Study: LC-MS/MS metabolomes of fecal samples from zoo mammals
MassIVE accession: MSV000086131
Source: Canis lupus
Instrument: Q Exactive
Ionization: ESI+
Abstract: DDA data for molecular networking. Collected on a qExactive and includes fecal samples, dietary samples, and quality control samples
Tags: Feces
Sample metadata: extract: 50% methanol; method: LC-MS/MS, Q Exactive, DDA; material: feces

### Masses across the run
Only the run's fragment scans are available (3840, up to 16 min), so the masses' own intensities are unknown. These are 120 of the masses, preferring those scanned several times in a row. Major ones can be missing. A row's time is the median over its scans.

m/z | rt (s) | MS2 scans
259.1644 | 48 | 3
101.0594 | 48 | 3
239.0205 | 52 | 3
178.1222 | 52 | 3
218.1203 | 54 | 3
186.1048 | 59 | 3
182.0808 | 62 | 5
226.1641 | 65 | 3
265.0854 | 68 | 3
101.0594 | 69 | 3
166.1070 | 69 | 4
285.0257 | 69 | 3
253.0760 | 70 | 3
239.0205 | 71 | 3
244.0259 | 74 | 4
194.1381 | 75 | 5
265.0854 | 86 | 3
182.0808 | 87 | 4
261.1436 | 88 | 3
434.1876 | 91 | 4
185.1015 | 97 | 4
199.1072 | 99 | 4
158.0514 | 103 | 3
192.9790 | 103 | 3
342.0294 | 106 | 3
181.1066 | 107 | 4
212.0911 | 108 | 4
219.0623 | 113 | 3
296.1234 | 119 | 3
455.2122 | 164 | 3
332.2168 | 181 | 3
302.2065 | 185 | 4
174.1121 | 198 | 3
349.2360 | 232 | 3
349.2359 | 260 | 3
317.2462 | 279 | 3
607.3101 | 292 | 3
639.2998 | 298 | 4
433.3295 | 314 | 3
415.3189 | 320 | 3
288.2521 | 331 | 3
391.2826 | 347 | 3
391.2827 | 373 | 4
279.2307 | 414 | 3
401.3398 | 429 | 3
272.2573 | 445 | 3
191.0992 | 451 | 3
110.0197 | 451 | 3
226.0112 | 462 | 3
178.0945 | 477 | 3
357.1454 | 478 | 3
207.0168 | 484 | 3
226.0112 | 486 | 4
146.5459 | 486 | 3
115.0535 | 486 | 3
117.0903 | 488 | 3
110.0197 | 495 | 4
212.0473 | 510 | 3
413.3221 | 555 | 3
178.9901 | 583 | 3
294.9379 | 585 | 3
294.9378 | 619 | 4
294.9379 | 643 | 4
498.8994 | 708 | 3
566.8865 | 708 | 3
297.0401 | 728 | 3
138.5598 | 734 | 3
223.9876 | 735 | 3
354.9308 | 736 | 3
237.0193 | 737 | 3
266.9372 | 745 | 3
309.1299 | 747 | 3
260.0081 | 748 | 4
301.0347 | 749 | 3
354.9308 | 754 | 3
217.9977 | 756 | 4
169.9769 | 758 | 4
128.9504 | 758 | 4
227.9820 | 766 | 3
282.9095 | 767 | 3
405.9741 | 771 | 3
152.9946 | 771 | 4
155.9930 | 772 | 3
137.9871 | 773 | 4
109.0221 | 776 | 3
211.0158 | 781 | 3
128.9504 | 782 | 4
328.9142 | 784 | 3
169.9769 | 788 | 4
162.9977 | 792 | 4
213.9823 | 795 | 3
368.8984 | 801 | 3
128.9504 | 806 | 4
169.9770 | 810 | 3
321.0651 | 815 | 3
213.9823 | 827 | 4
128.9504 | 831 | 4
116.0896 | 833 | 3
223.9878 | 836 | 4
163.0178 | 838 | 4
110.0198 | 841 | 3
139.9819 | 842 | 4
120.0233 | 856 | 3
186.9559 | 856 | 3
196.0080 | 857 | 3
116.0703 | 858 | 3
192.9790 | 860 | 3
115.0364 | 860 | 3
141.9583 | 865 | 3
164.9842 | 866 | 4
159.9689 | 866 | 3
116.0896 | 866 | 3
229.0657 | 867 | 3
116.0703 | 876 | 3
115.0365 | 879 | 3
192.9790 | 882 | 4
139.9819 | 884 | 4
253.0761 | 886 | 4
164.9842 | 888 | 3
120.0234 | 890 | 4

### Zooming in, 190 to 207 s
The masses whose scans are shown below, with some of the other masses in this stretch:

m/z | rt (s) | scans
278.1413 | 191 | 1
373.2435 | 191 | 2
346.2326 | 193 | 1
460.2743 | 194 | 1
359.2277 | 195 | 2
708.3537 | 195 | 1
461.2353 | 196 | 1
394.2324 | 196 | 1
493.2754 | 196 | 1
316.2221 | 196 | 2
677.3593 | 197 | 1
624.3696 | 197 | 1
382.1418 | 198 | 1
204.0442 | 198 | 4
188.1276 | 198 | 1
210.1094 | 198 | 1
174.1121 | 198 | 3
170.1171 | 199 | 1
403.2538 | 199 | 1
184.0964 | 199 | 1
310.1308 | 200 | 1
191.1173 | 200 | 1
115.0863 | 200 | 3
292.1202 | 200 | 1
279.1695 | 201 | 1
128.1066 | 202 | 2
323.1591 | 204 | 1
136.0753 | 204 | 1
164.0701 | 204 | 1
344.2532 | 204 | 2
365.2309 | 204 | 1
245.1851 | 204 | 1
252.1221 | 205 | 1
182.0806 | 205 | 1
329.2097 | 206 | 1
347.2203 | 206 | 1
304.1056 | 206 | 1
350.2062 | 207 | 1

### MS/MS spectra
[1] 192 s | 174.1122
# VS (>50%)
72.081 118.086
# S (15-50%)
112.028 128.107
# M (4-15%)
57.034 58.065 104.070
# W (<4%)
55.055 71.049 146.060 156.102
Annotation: Ion C8H16NO3+, likely [M+H]+ of C8H15NO3; structure open. Confidence 0.97. Class: Carboxylic acids and derivatives.
Peak assignments: 57.034 = C3H5O+ (C5H11NO2 lost) | 58.065 = C3H8N+ (C5H8O3 lost) | 72.081 = C4H10N+ (C4H6O3 lost) | 104.070 = C4H10NO2+ (C4H6O lost) | 118.086 = C5H12NO2+ (C3H4O lost) | 128.107 = C7H14NO+ (CH2O2 lost)

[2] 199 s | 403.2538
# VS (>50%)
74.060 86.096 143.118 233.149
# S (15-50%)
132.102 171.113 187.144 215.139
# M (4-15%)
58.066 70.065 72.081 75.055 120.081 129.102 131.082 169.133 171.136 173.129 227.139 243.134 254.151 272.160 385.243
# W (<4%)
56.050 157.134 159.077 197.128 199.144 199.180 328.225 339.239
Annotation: Ion C18H35N4O6+, likely [M+H]+ of C18H34N4O6; structure open. Confidence 0.99.
Peak assignments: 58.066 = C3H8N+ | 70.065 = C4H8N+ | 72.081 = C4H10N+ | 74.060 = C3H8NO+ | 75.055 = C2H7N2O+ | 86.096 = C5H12N+ | 120.081 = C8H10N+ | 129.102 = C6H13N2O+ | 131.082 = C5H11N2O2+ | 132.102 = C6H14NO2+ | 143.118 = C7H15N2O+ | 169.133 = C9H17N2O+ | 171.113 = C8H15N2O2+ | 173.129 = C8H17N2O2+ | 187.144 = C9H19N2O2+ | 215.139 = C10H19N2O3+ (C8H16N2O3 lost) | 227.139 = C11H19N2O3+ (C7H16N2O3 lost) | 233.149 = C10H21N2O4+ (C8H14N2O2 lost) | 243.134 = C11H19N2O4+ (C7H16N2O2 lost) | 272.160 = C12H22N3O4+ (C6H13NO2 lost)

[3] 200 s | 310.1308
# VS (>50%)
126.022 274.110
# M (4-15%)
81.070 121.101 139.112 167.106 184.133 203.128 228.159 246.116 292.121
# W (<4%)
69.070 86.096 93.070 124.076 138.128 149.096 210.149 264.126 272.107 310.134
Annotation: Ion C12H24NO6S+, likely [M+H]+ of C12H23NO6S; structure open. Confidence 0.99. Class: Fatty Acyls.
Structure candidates for C12H23NO6S [M+H]+, most likely first: O=C(O)CCCCCCCCC(=O)NCCS(=O)(=O)O (in silico) (22%) | not listed (78%)
Peak assignments: 81.070 = C6H9+ | 121.101 = C9H13+ | 126.022 = C2H8NO3S+ (C10H16O3 lost) | 139.112 = C9H15O+ (C3H9NO5S lost) | 167.106 = C10H15O2+ | 184.133 = C10H18NO2+ (C2H6O4S lost) | 203.128 = C10H19O4+ (C2H5NO2S lost) | 228.159 = C12H22NO3+ (H2O3S lost) | 246.116 = C11H20NO3S+ (CH2O2 + H2O lost) | 274.110 = C12H20NO4S+ (2 H2O lost) | 292.121 = C12H22NO5S+ (H2O lost) | 310.134 = precursor

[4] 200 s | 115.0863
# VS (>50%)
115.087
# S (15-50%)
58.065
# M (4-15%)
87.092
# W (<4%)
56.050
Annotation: Tentatively 1,3-Dimethyl-2-imidazolidinone, CN1CCN(C)C1=O (C5H10N2O, [M+H]+). Confidence 0.68.
Structure candidates for C5H10N2O [M+H]+, most likely first: 1,3-Dimethyl-2-imidazolidinone, CN1CCN(C)C1=O (68%) | 1-methylpiperazin-2-one, CN1CCNCC1=O (7%) | not listed (25%)
Peak assignments: 56.050 = C3H6N+ (C2H5NO lost) | 58.065 = C3H8N+ (C2H3NO lost) | 87.092 = C4H11N2+ (CO lost) | 115.087 = precursor

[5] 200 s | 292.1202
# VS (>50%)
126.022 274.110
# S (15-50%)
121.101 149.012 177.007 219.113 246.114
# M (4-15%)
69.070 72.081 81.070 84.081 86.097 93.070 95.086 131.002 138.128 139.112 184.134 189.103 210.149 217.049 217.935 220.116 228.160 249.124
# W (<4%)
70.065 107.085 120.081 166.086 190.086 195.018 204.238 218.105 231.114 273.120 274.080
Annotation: Comes out with scan 3, and together they fit one molecule, C12H23NO6S, as [M+H]+ there and [M+H-H2O]+ here. That would make the ion C12H22NO5S+.
Peak assignments: 69.070 = C5H9+ | 72.081 = C4H10N+ | 81.070 = C6H9+ | 84.081 = C5H10N+ | 86.097 = C5H12N+ | 93.070 = C7H9+ (C5H13NO5S lost) | 95.086 = C7H11+ (C5H11NO5S lost) | 121.101 = C9H13+ (C3H9NO5S lost) | 126.022 = C2H8NO3S+ (C10H14O2 lost) | 138.128 = C9H16N+ (C3H6O5S lost) | 139.112 = C9H15O+ (C3H7NO4S lost) | 184.134 = C10H18NO2+ (C2H4O3S lost) | 210.149 = C12H20NO2+ (H2O3S lost) | 228.160 = C12H22NO3+ (O2S lost) | 274.110 = C12H20NO4S+ (H2O lost)

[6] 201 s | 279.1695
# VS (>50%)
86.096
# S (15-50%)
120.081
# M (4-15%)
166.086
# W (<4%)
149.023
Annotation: [M+H]+ of C15H22N2O3; a weak lead is H-Leu-Phe-OH, CC(C)CC(N)C(=O)NC(Cc1ccccc1)C(=O)O or something close to it. Confidence 0.53. Class: Carboxylic acids and derivatives.
Peak assignments: 86.096 = C5H12N+ (C10H11NO3 lost) | 120.081 = C8H10N+ (C7H13NO3 lost) | 166.086 = C9H12NO2+ (C6H11NO lost)

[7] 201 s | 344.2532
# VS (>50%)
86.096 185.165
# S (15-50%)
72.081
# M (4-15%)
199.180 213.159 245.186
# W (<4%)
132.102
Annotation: Ion C17H34N3O4+, likely [M+H]+ of C17H33N3O4; structure open. Confidence 0.99. Class: Polypeptides.
Structure candidates for C17H33N3O4 [M+H]+, most likely first: Val-Ile-Ile, CCC(C)C(NC(=O)C(NC(=O)C(N)C(C)C)C(C)CC)C(=O)O (6%) | Val-Ile-Leu, CCC(C)C(NC(=O)C(N)C(C)C)C(=O)NC(CC(C)C)C(=O)O (4%) | Val-Leu-Ile, CCC(C)C(NC(=O)C(CC(C)C)NC(=O)C(N)C(C)C)C(=O)O (3%) | not listed (87%)
Peak assignments: 72.081 = C4H10N+ | 86.096 = C5H12N+ | 185.165 = C10H21N2O+ (C7H13NO3 lost) | 199.180 = C11H23N2O+ (C6H11NO3 lost) | 213.159 = C11H21N2O2+ (C6H13NO2 lost) | 245.186 = C12H25N2O3+ (C5H9NO lost)

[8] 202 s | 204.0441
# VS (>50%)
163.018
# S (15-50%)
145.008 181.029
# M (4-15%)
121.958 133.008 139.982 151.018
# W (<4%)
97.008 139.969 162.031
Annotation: Ion formula C14H6NO+; adduct and structure open. May be an in-source fragment. Confidence 0.98.

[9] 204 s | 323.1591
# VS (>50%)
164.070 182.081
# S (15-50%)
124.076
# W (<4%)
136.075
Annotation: Best ion formula, uncertain: C16H23N2O5+. Confidence 0.51.
Peak assignments: 124.076 = C7H10NO+ (C9H13NO4 lost) | 164.070 = C9H10NO2+ (C7H13NO3 lost) | 182.081 = C9H12NO3+ (C7H11NO2 lost)

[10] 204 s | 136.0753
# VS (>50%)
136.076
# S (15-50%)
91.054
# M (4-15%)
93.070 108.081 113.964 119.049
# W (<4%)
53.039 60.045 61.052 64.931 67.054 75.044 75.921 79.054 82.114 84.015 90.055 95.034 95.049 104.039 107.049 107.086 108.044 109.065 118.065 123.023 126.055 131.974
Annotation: Ion formula C8H10NO+; adduct and structure open. May be an in-source fragment. Confidence 1.00.
Peak assignments: 53.039 = C4H5+ (C4H5NO lost) | 79.054 = C6H7+ (C2H3NO lost) | 91.054 = C7H7+ (CH3NO lost) | 93.070 = C7H9+ (HNCO lost) | 95.049 = C6H7O+ (C2H3N lost) | 107.049 = C7H7O+ (CH3N lost) | 108.081 = C7H10N+ (CO lost) | 119.049 = C8H7O+ (NH3 lost) | 136.076 = precursor

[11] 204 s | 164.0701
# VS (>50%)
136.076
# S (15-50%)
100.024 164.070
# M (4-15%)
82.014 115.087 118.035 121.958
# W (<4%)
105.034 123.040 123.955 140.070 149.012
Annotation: Ion formula C9H10NO2+; adduct and structure open. This ion alone may not settle the call. Confidence 0.98.
Peak assignments: 136.076 = C8H10NO+ (CO lost) | 164.070 = precursor

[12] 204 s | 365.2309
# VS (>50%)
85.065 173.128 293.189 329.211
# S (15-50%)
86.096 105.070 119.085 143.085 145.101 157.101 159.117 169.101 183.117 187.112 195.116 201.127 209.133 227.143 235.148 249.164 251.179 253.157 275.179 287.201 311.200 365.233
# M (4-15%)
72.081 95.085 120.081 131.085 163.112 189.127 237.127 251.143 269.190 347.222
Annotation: Mass differences fit H2O to 347.222, 2 H2O to 329.211, 3 H2O to 311.200. Small ions: 173.128 C8H17N2O2+, 169.101 C13H13+, 163.112 C11H15O+, 159.117 C12H15+, 157.101 C12H13+, 145.101 C11H13+, 143.085 C11H11+, 131.085 C10H11+, 120.081 C8H10N+, 119.085 C9H11+, 105.070 C8H9+, 95.085 C7H11+, 86.096 C5H12N+, 85.065 C5H9O+, 72.081 C4H10N+. No confident formula. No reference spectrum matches.

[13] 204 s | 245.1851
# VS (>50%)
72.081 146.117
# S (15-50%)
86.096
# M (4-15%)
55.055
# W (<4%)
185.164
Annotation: Ion formula C12H25N2O3+; adduct and structure open. Confidence 1.00. Class: Carboxylic acids and derivatives.
Peak assignments: 55.055 = C4H7+ (C8H18N2O3 lost) | 72.081 = C4H10N+ (C8H15NO3 lost) | 86.096 = C5H12N+ (C7H13NO3 lost) | 146.117 = C7H16NO2+ (C5H9NO lost)

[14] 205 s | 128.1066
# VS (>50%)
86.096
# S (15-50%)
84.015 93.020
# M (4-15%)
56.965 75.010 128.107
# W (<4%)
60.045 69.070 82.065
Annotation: Ion C7H14NO+, likely [M+H]+ of C7H13NO; structure open. Confidence 0.80.
Structure candidates for C7H13NO [M+H]+, most likely first: N-[(E)-pent-1-enyl]acetamide, CCCC=CNC(C)=O (17%) | N-[(E)-pent-2-en-2-yl]acetamide, CCC=C(C)NC(C)=O (4%) | N-[(E)-pent-2-en-3-yl]acetamide, CC=C(CC)NC(C)=O (3%) | N-[(E)-2-methylbut-1-enyl]acetamide, CCC(C)=CNC(C)=O (3%) | 1-acetylpiperidine, CC(=O)N1CCCCC1 (3%) | not listed (70%)
Peak assignments: 86.096 = C5H12N+ (C2H2O lost) | 128.107 = precursor

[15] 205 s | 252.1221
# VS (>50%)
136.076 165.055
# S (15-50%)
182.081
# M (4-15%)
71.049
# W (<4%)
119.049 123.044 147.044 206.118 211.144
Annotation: Neutral formula C13H17NO4 ([M+H]+); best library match Tyr-C4:0, SMILES c1cc(O)ccc1CC(NC(=O)CCC)C(=O)O.
Peak assignments: 71.049 = C4H7O+ (*C(=O)CCC) | 119.049 = C8H7O+ (C5H11NO3 lost) | 123.044 = C7H7O2+ (C6H11NO2 lost) | 136.076 = C8H10NO+ tyrosine immonium | 147.044 = C9H7O2+ (C4H11NO2 lost) | 165.055 = C9H9O3+ (*C(Cc1ccc(O)cc1)C(=O)O) | 182.081 = C9H12NO3+ (*NC(Cc1ccc(O)cc1)C(=O)O) | 206.118 = C12H16NO2+ (CH2O2 lost)

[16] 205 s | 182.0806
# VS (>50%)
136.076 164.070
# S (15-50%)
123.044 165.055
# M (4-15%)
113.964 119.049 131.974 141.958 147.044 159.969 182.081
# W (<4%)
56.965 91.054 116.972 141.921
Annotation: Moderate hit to Tyrosine, c1(CC(N)C(=O)O)ccc(O)cc1; C9H11NO3 as [M+H]+. The formula is firmer than the structure. Class: Organic acids and derivatives > Carboxylic acids and derivatives.
Peak assignments: 91.054 = C7H7+ (C2H5NO3 lost) | 119.049 = C8H7O+ (CH5NO2 lost) | 123.044 = C7H7O2+ (C2H5NO lost) | 136.076 = C8H10NO+ (CH2O2 lost) | 147.044 = C9H7O2+ (H2O + NH3 lost) | 165.055 = C9H9O3+ (NH3 lost) | 182.081 = precursor

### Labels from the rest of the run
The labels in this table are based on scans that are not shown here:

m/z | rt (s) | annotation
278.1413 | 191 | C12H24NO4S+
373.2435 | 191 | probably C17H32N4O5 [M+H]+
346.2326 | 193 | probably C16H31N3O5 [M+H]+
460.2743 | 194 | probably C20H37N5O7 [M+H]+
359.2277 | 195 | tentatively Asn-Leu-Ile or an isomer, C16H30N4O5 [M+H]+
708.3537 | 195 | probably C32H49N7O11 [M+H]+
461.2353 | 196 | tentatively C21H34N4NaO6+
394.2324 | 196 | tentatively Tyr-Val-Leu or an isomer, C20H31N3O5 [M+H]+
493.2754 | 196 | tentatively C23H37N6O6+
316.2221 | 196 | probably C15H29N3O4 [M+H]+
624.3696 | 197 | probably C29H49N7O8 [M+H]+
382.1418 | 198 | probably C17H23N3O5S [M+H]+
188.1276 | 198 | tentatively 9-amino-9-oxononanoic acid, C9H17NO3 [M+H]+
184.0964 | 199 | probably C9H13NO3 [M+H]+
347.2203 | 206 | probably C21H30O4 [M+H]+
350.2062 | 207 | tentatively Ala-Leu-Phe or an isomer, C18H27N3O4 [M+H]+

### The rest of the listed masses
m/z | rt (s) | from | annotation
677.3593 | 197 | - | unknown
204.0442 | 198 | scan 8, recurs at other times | probably C14H6NO+ (perhaps background, or a peak's tail)
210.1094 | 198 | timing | probably [M+Na]+ of the molecule that gives 188.1276 (tentatively 9-amino-9-oxononanoic acid)
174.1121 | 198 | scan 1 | probably C8H15NO3 [M+H]+
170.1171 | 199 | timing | probably [M+H-H2O]+ of the molecule that gives 188.1276 (tentatively 9-amino-9-oxononanoic acid)
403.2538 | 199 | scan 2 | probably C18H34N4O6 [M+H]+
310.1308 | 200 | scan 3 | probably C12H23NO6S [M+H]+
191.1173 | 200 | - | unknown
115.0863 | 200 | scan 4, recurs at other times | tentatively 1,3-Dimethyl-2-imidazolidinone, C5H10N2O [M+H]+ (perhaps background, or a peak's tail)
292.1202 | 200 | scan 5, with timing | probably [M+H-H2O]+ of the molecule that gives 310.1308 (C12H23NO6S)
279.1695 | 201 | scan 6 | tentatively H-Leu-Phe-OH or an isomer, C15H22N2O3 [M+H]+
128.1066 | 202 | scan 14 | probably C7H13NO [M+H]+
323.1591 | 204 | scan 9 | tentatively C16H23N2O5+
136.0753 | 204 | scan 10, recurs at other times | C8H10NO+ (perhaps background, or a peak's tail)
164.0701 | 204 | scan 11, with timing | probably [M+H-H2O]+ of the molecule that gives 182.0806 (tentatively Tyrosine or an isomer)
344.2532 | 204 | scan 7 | probably C17H33N3O4 [M+H]+
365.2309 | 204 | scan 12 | unknown
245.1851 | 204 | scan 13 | C12H25N2O3+
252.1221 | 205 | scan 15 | putatively Tyr-C4:0, C13H17NO4 [M+H]+
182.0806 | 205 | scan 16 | tentatively Tyrosine or an isomer, C9H11NO3 [M+H]+
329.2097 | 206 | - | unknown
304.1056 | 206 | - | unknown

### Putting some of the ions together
- At 198 s, 3 masses probably come from one molecule, tentatively 9-amino-9-oxononanoic acid (C9H17NO3): 188.1276 [M+H]+, 210.1094 [M+Na]+ and 170.1171 [M+H-H2O]+.
- At 200 s, 2 masses probably come from one molecule, C12H23NO6S: 310.1308 [M+H]+ and 292.1202 [M+H-H2O]+.
- At 205 s, 2 masses probably come from one molecule, tentatively Tyrosine or an isomer (C9H11NO3): 182.0806 [M+H]+ and 164.0701 [M+H-H2O]+.